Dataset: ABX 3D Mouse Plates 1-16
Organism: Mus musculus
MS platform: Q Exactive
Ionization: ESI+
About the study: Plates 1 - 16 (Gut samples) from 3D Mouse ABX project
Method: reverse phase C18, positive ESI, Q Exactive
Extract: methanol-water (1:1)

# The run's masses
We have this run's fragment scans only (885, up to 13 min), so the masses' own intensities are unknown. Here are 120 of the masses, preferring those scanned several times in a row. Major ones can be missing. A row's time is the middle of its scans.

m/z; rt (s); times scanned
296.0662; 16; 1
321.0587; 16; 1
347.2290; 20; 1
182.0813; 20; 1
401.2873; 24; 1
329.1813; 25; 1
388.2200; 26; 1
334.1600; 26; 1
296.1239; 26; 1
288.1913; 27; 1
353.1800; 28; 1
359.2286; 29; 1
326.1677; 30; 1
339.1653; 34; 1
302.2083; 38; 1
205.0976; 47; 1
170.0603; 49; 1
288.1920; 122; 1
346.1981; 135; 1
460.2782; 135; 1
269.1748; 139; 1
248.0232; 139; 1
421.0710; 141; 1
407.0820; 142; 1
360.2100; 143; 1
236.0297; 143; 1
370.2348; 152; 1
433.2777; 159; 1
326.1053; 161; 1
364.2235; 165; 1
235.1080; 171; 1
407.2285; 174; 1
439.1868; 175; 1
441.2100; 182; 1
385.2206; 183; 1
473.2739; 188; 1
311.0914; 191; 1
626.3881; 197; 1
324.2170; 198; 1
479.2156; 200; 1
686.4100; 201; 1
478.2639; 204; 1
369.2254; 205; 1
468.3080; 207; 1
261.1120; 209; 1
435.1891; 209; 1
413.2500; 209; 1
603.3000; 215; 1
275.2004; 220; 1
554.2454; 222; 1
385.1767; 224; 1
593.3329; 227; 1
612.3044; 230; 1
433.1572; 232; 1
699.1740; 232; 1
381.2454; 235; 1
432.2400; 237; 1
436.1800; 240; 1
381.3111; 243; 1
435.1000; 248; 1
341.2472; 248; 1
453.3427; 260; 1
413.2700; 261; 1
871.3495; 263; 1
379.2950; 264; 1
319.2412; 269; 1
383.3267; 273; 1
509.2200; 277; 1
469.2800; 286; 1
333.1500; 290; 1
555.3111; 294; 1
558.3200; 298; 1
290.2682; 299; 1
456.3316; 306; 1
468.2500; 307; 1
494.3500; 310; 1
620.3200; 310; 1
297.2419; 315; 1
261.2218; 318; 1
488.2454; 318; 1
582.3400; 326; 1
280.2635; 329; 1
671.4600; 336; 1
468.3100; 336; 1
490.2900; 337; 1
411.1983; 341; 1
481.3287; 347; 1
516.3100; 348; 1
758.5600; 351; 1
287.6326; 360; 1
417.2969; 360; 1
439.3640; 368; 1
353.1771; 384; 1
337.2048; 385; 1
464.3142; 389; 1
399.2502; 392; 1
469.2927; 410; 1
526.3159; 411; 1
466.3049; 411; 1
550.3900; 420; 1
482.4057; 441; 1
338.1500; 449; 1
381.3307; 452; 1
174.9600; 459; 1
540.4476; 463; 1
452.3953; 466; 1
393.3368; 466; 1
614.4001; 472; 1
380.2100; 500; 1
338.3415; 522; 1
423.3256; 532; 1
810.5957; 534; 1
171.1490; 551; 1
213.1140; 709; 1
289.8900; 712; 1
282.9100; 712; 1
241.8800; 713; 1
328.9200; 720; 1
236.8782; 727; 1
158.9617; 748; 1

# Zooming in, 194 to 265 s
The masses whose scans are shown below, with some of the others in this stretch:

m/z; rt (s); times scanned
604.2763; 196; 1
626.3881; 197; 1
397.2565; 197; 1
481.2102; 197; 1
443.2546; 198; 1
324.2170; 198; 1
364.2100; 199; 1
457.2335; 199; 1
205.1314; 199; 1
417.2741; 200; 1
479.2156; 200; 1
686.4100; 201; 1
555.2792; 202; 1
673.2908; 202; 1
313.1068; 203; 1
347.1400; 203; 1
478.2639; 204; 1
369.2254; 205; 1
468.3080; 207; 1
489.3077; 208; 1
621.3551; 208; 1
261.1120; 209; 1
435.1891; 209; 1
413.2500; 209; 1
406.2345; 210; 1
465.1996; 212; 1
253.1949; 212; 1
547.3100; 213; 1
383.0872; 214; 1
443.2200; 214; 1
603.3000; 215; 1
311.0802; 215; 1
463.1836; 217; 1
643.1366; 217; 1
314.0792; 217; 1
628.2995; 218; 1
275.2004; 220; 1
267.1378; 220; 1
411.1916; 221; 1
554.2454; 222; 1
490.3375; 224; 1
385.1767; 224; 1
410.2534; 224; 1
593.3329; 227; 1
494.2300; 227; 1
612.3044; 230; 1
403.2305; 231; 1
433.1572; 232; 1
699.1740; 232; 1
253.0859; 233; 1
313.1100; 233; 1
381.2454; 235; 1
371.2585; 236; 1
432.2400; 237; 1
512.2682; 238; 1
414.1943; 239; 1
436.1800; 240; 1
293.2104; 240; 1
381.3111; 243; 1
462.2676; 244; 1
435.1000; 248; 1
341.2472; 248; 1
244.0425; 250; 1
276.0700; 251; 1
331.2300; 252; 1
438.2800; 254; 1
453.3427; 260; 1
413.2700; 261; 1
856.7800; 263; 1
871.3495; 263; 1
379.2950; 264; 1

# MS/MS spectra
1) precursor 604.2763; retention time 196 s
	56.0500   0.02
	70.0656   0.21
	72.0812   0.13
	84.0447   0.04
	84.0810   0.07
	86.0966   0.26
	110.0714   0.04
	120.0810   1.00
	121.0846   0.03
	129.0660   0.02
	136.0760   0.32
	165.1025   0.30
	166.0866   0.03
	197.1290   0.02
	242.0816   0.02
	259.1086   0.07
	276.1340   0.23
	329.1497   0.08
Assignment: C32H38N5O7+; most likely C32H37N5O7 as [M+H]+. No structure assigned. Estimated probability 1.00. Likely class: Polypeptides.
Peak assignments: 329.1497 C18H21N2O4+ | 276.1340 C14H18N3O3+ | 259.1086 C14H15N2O3+ | 165.1025 C9H13N2O+ | 136.0760 C8H10NO+ | 120.0810 C8H10N+ | 86.0966 C5H12N+ | 84.0810 C5H10N+ | 84.0447 C4H6NO+ | 72.0812 C4H10N+ | 70.0656 C4H8N+
Candidates for C32H37N5O7 [M+H]+, with the chance of each: NC(=O)CCC(NC(=O)C(N)Cc1ccccc1)C(=O)NC(Cc1ccc(O)cc1)C(=O)NC(Cc1ccccc1)C(=O)O (in silico), p=0.22 | other, p=0.78

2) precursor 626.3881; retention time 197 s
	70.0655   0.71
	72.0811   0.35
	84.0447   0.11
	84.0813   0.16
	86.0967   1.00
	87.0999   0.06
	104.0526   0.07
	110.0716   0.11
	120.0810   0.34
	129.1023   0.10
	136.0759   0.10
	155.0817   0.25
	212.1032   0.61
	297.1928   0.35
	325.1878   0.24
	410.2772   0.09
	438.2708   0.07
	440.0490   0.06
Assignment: [M+H]+ of C29H51N7O8; a weak lead is CCC(C)C(NC(=O)CNC(=O)C(CC(C)C)NC(=O)C1CCCN1)C(=O)NC(C(=O)NCC(=O)NCC(=O)O)C(C)CC or something close to it. Estimated probability 0.51. Likely class: Polypeptides.
Peak assignments: 438.2708 C21H36N5O5+ | 297.1928 C14H25N4O3+ | 212.1032 C9H14N3O3+ | 155.0817 C7H11N2O2+ | 136.0759 C8H10NO+ | 129.1023 C6H13N2O+ | 120.0810 C8H10N+ | 110.0716 C5H8N3+ | 86.0967 C5H12N+ | 84.0813 C5H10N+ | 84.0447 C4H6NO+ | 72.0811 C4H10N+ | 70.0655 C4H8N+

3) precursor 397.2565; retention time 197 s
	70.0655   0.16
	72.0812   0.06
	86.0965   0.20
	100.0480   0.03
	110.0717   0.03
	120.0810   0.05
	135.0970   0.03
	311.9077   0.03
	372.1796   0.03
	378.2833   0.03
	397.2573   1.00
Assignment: Small ions: 120.0810 C8H10N+, 86.0965 C5H12N+, 72.0812 C4H10N+, 70.0655 C4H8N+. Often a marker: 120.0810 (phenylalanine immonium), 86.0965 (leucine or isoleucine immonium), 70.0655 (proline immonium); isomers are possible. No confident formula. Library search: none.

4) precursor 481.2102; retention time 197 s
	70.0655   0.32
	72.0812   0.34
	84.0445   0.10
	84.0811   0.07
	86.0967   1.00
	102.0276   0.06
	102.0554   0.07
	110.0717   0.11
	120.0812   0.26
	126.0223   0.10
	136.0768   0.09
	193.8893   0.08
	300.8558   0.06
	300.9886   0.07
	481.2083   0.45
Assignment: Small ions: 120.0812 C8H10N+, 102.0554 C4H8NO2+, 86.0967 C5H12N+, 84.0811 C5H10N+, 84.0445 C4H6NO+, 72.0812 C4H10N+, 70.0655 C4H8N+. Often a marker: 120.0812 (phenylalanine immonium), 86.0967 (leucine or isoleucine immonium), 70.0655 (proline immonium); isomers are possible. No confident formula. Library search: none.

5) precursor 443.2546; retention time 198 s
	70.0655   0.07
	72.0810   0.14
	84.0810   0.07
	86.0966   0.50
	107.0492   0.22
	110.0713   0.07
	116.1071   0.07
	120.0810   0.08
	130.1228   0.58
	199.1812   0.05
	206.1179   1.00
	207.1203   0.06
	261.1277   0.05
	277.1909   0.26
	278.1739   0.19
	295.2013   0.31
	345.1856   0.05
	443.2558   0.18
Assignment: C25H35N2O5+; most likely C25H34N2O5 as [M+H]+. No structure assigned. A better scan would help confirm this. Estimated probability 0.74.
Peak assignments: 443.2558 C25H35N2O5+ (precursor) | 345.1856 C24H25O2+ | 295.2013 C16H27N2O3+ | 277.1909 C16H25N2O2+ | 206.1179 C12H16NO2+ | 199.1812 C11H23N2O+ | 130.1228 C7H16NO+ | 120.0810 C8H10N+ | 116.1071 C6H14NO+ | 107.0492 C7H7O+ | 86.0966 C5H12N+ | 84.0810 C5H10N+ | 72.0810 C4H10N+ | 70.0655 C4H8N+
Candidates for C25H34N2O5 [M+H]+, with the chance of each: O=C(CCc1ccc(O)cc1)NCCCN(CCCCO)C(=O)CCc1ccc(O)cc1 (in silico), p=0.13 | other, p=0.87

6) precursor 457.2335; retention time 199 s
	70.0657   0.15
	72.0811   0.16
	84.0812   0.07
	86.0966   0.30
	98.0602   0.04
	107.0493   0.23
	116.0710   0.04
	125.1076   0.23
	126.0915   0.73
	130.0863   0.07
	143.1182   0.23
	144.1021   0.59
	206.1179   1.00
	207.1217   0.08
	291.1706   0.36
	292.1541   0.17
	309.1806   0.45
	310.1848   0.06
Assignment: Ion formula probably C25H33N2O6+. Estimated probability 0.50.
Peak assignments: 309.1806 C16H25N2O4+ | 292.1541 C16H22NO4+ | 291.1706 C16H23N2O3+ | 206.1179 C12H16NO2+ | 144.1021 C7H14NO2+ | 143.1182 C7H15N2O+ | 130.0863 C6H12NO2+ | 126.0915 C7H12NO+ | 125.1076 C7H13N2+ | 107.0493 C7H7O+ | 98.0602 C5H8NO+ | 86.0966 C5H12N+ | 84.0812 C5H10N+ | 72.0811 C4H10N+ | 70.0657 C4H8N+
Candidates for C25H32N2O6 [M+H]+, with the chance of each: O=C(O)CCCN(CCCNC(=O)CCc1ccc(O)cc1)C(=O)CCc1ccc(O)cc1 (in silico), p=0.12 | other, p=0.88

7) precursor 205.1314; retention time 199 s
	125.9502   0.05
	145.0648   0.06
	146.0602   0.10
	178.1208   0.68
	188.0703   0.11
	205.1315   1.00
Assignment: Composition C10H18N2NaO+; not identified further. A better scan would help confirm this. Estimated probability 0.93.
Peak assignments: 205.1315 C10H18N2NaO+ (precursor) | 178.1208 C9H17NNaO+

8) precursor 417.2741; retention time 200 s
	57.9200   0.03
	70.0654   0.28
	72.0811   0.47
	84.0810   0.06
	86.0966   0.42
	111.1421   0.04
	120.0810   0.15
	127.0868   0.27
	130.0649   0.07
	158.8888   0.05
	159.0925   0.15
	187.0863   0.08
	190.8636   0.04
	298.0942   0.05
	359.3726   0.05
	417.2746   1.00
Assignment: Small ions: 159.0925 C10H11N2+, 130.0649 C9H8N+, 127.0868 C6H11N2O+, 120.0810 C8H10N+, 86.0966 C5H12N+, 84.0810 C5H10N+, 72.0811 C4H10N+, 70.0654 C4H8N+. Often a marker: 159.0925 (tryptophan immonium), 120.0810 (phenylalanine immonium), 86.0966 (leucine or isoleucine immonium); isomers are possible. Tentative formulas, best first: C24H37N2O4+ 0.45. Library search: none.

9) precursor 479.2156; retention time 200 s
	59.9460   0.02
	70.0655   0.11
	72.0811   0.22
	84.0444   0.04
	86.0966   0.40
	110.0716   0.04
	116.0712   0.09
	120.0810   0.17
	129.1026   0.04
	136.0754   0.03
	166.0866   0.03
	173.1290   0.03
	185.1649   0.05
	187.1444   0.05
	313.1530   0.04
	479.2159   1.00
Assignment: Small ions: 173.1290 C8H17N2O2+, 129.1026 C6H13N2O+, 120.0810 C8H10N+, 116.0712 C5H10NO2+, 86.0966 C5H12N+, 84.0444 C4H6NO+, 72.0811 C4H10N+, 70.0655 C4H8N+. Often a marker: 120.0810 (phenylalanine immonium), 86.0966 (leucine or isoleucine immonium), 70.0655 (proline immonium); isomers are possible. No confident formula. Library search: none.

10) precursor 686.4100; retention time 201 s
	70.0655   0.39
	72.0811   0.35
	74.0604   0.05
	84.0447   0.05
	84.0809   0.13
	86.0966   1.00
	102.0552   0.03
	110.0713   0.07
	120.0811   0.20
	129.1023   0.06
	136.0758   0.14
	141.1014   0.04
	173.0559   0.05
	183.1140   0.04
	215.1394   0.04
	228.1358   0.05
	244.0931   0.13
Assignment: Small ions: 136.0758 C8H10NO+, 120.0811 C8H10N+, 110.0713 C5H8N3+, 86.0966 C5H12N+, 84.0809 C5H10N+, 84.0447 C4H6NO+, 72.0811 C4H10N+, 70.0655 C4H8N+. Often a marker: 120.0811 (phenylalanine immonium), 86.0966 (leucine or isoleucine immonium), 70.0655 (proline immonium); isomers are possible. No confident formula. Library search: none.

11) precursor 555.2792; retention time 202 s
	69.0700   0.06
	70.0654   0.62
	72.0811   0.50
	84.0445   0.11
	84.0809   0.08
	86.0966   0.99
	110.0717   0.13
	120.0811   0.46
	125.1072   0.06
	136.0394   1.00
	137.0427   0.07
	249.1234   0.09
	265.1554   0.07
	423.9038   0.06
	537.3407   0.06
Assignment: Ion formula probably C26H45NNaO8S+. The selected precursor is its M+1 isotope peak. Estimated probability 0.64.

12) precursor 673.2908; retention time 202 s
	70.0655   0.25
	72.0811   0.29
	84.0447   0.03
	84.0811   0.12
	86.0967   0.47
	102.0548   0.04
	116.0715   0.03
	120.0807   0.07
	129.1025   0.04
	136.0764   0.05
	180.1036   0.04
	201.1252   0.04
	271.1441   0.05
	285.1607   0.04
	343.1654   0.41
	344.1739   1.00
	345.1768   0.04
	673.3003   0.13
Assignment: Small ions: 120.0807 C8H10N+, 86.0967 C5H12N+, 84.0811 C5H10N+, 72.0811 C4H10N+, 70.0655 C4H8N+. Often a marker: 86.0967 (leucine or isoleucine immonium), 70.0655 (proline immonium); isomers are possible. Tentative formulas, best first: C41H41N2O7+ 0.09. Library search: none.

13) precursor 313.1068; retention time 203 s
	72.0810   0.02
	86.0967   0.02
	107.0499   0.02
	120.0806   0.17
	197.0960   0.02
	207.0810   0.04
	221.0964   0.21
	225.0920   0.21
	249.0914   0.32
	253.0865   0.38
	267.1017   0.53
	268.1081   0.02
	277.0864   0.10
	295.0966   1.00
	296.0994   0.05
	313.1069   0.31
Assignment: Precursor loses H2O to 295.0966, CH2O2 to 267.1017, C2H4O2 to 253.0865, CH2O2 + H2O to 249.0914. Small ions: 120.0806 C8H10N+. Often a marker: 120.0806 (phenylalanine immonium); isomers are possible. Tentative formulas, best first: C10H21N2O7S+ 0.26. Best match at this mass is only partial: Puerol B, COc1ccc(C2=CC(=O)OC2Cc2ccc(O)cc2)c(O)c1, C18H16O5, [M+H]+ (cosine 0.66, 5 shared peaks).

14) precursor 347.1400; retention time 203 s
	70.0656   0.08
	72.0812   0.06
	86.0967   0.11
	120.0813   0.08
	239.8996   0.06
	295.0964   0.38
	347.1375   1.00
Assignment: Small ions: 120.0813 C8H10N+, 86.0967 C5H12N+, 72.0812 C4H10N+, 70.0656 C4H8N+. Often a marker: 120.0813 (phenylalanine immonium), 86.0967 (leucine or isoleucine immonium), 70.0656 (proline immonium); isomers are possible. No confident formula. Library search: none.

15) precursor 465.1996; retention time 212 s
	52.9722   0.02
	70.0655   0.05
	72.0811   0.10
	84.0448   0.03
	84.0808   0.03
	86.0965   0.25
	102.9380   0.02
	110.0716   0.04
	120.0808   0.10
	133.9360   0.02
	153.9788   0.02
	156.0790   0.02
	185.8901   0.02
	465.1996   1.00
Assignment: C24H30N2NaO6+; most likely C24H30N2O6 as [M+Na]+. No structure assigned. Estimated probability 0.91. Likely class: Cinnamic acids and derivatives. This ion alone may not settle the call.
Peak assignments: 465.1996 C24H30N2NaO6+ (precursor) | 156.0790 C9H11NNa+ | 120.0808 C8H10N+ | 86.0965 C5H12N+ | 84.0808 C5H10N+ | 84.0448 C4H6NO+ | 72.0811 C4H10N+ | 70.0655 C4H8N+

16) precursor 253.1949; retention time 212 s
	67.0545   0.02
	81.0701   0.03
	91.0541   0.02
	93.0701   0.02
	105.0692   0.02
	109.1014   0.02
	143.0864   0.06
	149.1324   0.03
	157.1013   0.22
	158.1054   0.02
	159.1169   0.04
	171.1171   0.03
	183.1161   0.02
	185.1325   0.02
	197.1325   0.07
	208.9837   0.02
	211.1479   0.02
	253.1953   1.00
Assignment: Composition C19H25+; not identified further. Estimated probability 0.99.
Peak assignments: 253.1953 C19H25+ (precursor) | 211.1479 C16H19+ | 197.1325 C15H17+ | 185.1325 C14H17+ | 171.1171 C13H15+ | 159.1169 C12H15+ | 157.1013 C12H13+ | 149.1324 C11H17+ | 143.0864 C11H11+ | 109.1014 C8H13+ | 105.0692 C8H9+ | 93.0701 C7H9+ | 91.0541 C7H7+ | 81.0701 C6H9+ | 67.0545 C5H7+

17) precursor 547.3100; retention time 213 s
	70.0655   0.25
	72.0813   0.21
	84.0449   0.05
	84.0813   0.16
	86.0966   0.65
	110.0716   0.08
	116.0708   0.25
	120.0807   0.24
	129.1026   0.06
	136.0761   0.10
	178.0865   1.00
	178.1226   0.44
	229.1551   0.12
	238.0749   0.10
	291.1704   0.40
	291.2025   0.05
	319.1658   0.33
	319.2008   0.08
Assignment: C28H43N4O7+; most likely C28H42N4O7 as [M+H]+. No structure assigned. Estimated probability 0.91.
Peak assignments: 319.2008 C18H27N2O3+ | 319.1658 C17H23N2O4+ | 291.2025 C12H27N4O4+ | 291.1704 C16H23N2O3+ | 229.1551 C11H21N2O3+ | 178.1226 C11H16NO+ | 178.0865 C10H12NO2+ | 136.0761 C8H10NO+ | 129.1026 C6H13N2O+ | 120.0807 C8H10N+ | 116.0708 C5H10NO2+ | 110.0716 C5H8N3+ | 86.0966 C5H12N+ | 84.0813 C5H10N+ | 84.0449 C4H6NO+ | 72.0813 C4H10N+ | 70.0655 C4H8N+

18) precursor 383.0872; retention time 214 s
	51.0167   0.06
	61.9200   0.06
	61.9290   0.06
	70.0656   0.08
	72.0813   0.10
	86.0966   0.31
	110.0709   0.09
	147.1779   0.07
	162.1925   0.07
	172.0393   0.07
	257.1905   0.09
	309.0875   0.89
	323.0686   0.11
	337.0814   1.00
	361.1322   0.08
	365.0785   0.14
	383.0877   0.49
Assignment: Formula only (level 4): C19H14N2O7, [M+H]+.
Peak assignments: 383.0877 C19H15N2O7+ (precursor) | 365.0785 C19H13N2O6+ | 337.0814 C18H13N2O5+ | 309.0875 C17H13N2O4+ | 172.0393 C10H6NO2+

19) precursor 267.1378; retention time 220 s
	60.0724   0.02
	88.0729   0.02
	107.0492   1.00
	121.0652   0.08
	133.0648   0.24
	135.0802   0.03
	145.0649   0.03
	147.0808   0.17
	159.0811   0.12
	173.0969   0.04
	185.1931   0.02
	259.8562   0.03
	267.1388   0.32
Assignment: Composition C18H19O2+; not identified further. Estimated probability 1.00.
Peak assignments: 267.1388 C18H19O2+ (precursor) | 173.0969 C12H13O+ | 159.0811 C11H11O+ | 147.0808 C10H11O+ | 133.0648 C9H9O+ | 121.0652 C8H9O+ | 107.0492 C7H7O+

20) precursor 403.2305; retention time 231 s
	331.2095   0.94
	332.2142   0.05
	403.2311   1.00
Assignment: C18H36NaO8+; most likely C18H36O8 as [M+Na]+. No structure assigned. Estimated probability 0.97.
Peak assignments: 403.2311 C18H36NaO8+ (precursor) | 331.2095 C15H32NaO6+
Candidates for C18H36O8 [M+Na]+, with the chance of each: CC(O)COC(C)COC(C)COC(C)COC(C)COCCC(=O)O, p=0.21 | CCC(C)COCCOCCOCCOCCOCCOCCC(=O)O, p=0.15 | CC(O)COC(C)COC(C)COC(C)COC(C)COC(C)C(=O)O (in silico), p=0.03 | other, p=0.61

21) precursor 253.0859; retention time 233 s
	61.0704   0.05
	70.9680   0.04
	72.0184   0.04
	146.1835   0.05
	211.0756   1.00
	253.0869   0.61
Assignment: Composition C16H13O3+; not identified further. Estimated probability 0.92.
Peak assignments: 253.0869 C16H13O3+ (precursor) | 211.0756 C14H11O2+
Candidates, with the chance of each: (9-oxo-10H-anthracen-2-yl) acetate, CC(=O)Oc1ccc2c(c1)C(=O)c1ccccc1C2 as [M+H]+, p=0.11 | (4-acetyloxy-3-phenylphenyl) acetate, CC(=O)Oc1ccc(OC(C)=O)c(-c2ccccc2)c1 as [M+H-H2O]+, p=0.04 | 1-(7-acetyldibenzofuran-3-yl)ethanone, CC(=O)c1ccc2c(c1)oc1cc(C(C)=O)ccc12 as [M+H]+, p=0.04 | other, p=0.81

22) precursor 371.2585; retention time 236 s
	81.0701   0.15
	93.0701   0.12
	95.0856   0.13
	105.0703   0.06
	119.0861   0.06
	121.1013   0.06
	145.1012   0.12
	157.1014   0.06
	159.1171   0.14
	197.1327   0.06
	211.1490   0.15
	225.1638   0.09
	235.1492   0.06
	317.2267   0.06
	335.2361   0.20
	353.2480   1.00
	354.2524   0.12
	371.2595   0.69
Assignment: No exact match. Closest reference: cholic acid, CC(CCC(=O)O)C1CCC2C3C(O)CC4CC(O)CCC4(C)C3CC(O)C12C ([M+H-2H2O]+ 373.2737), shifted by -2.0157 (-H2). That gives C24H35O3+. Treat the relationship as a lead only.
Peak assignments: 371.2595 C24H35O3+ (precursor) | 353.2480 C24H33O2+ | 335.2361 C24H31O+ | 317.2267 C24H29+ | 225.1638 C17H21+ | 211.1490 C16H19+ | 197.1327 C15H17+ | 159.1171 C12H15+ | 157.1014 C12H13+ | 145.1012 C11H13+ | 121.1013 C9H13+ | 119.0861 C9H11+ | 105.0703 C8H9+ | 95.0856 C7H11+ | 93.0701 C7H9+ | 81.0701 C6H9+

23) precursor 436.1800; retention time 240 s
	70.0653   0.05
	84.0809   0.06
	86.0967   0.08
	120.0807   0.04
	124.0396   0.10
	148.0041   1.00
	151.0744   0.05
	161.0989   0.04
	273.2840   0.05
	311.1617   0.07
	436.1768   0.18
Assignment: Small ions: 124.0396 C6H6NO2+, 86.0967 C5H12N+, 84.0809 C5H10N+, 70.0653 C4H8N+. No confident formula. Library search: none.

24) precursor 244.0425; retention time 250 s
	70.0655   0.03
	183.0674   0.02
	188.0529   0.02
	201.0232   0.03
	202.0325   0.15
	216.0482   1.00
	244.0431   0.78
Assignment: C13H10NO2S+; most likely C13H9NO2S as [M+H]+. No structure assigned. Estimated probability 0.72.
Peak assignments: 244.0431 C13H10NO2S+ (precursor) | 216.0482 C12H10NOS+ | 202.0325 C11H8NOS+

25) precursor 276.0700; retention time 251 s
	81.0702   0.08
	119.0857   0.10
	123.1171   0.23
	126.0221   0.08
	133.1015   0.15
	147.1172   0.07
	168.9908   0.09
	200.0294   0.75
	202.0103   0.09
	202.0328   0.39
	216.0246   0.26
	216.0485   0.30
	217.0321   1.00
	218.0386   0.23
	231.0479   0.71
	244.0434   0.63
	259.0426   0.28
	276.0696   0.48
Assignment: Composition C14H14NO3S+; not identified further. Estimated probability 0.90.
Peak assignments: 276.0696 C14H14NO3S+ (precursor) | 259.0426 C14H11O3S+ | 244.0434 C13H10NO2S+ | 231.0479 C13H11O2S+ | 217.0321 C12H9O2S+ | 216.0485 C12H10NOS+ | 216.0246 C12H8O2S+• | 202.0328 C11H8NOS+ | 200.0294 C12H8OS+• | 126.0221 C2H8NO3S+ | 119.0857 C9H11+ | 81.0702 C6H9+

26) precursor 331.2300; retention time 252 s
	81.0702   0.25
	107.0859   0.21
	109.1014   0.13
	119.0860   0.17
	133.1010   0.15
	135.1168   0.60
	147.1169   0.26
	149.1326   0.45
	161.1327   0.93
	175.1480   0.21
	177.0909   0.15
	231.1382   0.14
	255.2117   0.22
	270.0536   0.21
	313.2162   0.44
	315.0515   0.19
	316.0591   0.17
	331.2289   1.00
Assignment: Small ions: 119.0860 C9H11+, 109.1014 C8H13+, 107.0859 C8H11+, 81.0702 C6H9+. Tentative formulas, best first: C18H35O3S+ 0.41. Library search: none.

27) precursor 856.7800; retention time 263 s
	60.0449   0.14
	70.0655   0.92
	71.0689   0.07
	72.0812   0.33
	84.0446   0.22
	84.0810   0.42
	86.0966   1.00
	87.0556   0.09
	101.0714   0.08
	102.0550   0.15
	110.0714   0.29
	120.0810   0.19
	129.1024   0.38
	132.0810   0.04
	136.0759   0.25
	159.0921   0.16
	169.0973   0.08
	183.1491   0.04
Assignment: Small ions: 159.0921 C10H11N2+, 136.0759 C8H10NO+, 129.1024 C6H13N2O+, 120.0810 C8H10N+, 110.0714 C5H8N3+, 102.0550 C4H8NO2+, 101.0714 C4H9N2O+, 87.0556 C3H7N2O+, 86.0966 C5H12N+, 84.0810 C5H10N+, 84.0446 C4H6NO+, 72.0812 C4H10N+, 70.0655 C4H8N+, 60.0449 C2H6NO+. Often a marker: 159.0921 (tryptophan immonium), 136.0759 (tyrosine immonium), 120.0810 (phenylalanine immonium); isomers are possible. No confident formula. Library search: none.

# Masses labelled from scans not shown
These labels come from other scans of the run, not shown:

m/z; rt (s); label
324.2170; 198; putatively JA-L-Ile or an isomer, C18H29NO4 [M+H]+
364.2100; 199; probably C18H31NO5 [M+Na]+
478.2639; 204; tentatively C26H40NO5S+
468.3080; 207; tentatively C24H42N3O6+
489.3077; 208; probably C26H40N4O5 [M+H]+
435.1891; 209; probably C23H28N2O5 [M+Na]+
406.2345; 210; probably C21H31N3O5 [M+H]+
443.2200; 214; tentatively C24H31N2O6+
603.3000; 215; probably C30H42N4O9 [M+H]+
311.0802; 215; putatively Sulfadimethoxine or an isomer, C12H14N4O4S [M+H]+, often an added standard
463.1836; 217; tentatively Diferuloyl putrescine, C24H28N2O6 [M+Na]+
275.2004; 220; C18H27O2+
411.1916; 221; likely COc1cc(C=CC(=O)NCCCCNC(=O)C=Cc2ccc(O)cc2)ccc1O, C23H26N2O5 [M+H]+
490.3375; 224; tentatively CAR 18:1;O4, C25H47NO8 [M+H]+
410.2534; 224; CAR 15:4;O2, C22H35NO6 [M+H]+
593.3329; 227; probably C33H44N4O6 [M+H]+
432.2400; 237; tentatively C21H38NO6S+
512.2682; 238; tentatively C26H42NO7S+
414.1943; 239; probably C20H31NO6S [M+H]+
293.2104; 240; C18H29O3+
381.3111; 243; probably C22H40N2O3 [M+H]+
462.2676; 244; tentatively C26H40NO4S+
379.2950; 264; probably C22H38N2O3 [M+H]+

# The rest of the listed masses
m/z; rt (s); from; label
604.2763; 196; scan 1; probably C32H37N5O7 [M+H]+
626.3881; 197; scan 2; tentatively CCC(C)C(NC(=O)CNC(=O)C(CC(C)C)NC(=O)C1CCCN1)C(=O)NC(C(=O)NCC(=O)NCC(=O)O)C(C)CC or an isomer, C29H51N7O8 [M+H]+
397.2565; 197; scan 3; not assigned
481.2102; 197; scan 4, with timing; probably [M+K]+ of the molecule that gives 443.2546 (C25H34N2O5)
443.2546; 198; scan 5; probably C25H34N2O5 [M+H]+
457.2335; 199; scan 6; tentatively C25H33N2O6+
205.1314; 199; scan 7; probably C10H18N2NaO+
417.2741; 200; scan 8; not assigned
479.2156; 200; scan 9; not assigned
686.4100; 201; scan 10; not assigned
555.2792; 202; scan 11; perhaps an isotope peak of C26H45NNaO8S+
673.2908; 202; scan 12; not assigned
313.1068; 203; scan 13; not assigned
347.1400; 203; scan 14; not assigned
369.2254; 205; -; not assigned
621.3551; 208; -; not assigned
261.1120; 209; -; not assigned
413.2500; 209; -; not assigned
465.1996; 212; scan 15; probably C24H30N2O6 [M+Na]+
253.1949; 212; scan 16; C19H25+
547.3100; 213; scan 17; probably C28H42N4O7 [M+H]+
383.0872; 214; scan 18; probably C19H14N2O7 [M+H]+
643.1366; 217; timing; probably [2M+Na]+ of the molecule that gives 311.0802 (putatively Sulfadimethoxine or an isomer), often an added standard
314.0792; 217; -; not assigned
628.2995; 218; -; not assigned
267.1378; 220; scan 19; C18H19O2+
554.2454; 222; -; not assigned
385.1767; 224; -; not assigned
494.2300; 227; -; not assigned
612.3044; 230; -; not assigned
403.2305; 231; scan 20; probably C18H36O8 [M+Na]+
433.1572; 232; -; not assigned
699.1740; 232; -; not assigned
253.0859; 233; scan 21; C16H13O3+
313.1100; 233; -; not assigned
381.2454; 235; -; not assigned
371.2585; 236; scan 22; C24H35O3+
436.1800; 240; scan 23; not assigned
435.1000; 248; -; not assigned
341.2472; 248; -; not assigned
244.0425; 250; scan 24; probably C13H9NO2S [M+H]+
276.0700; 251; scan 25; C14H14NO3S+
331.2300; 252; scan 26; not assigned
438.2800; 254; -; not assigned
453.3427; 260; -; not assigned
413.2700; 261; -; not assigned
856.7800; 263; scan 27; not assigned
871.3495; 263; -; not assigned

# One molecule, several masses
- At 198 s, 2 masses probably come from one molecule, C25H34N2O5: 443.2546 [M+H]+ and 481.2102 [M+K]+.
- At 215 s, 2 masses probably come from one molecule, putatively Sulfadimethoxine or an isomer (C12H14N4O4S), often an added standard: 311.0802 [M+H]+ and 643.1366 [2M+Na]+.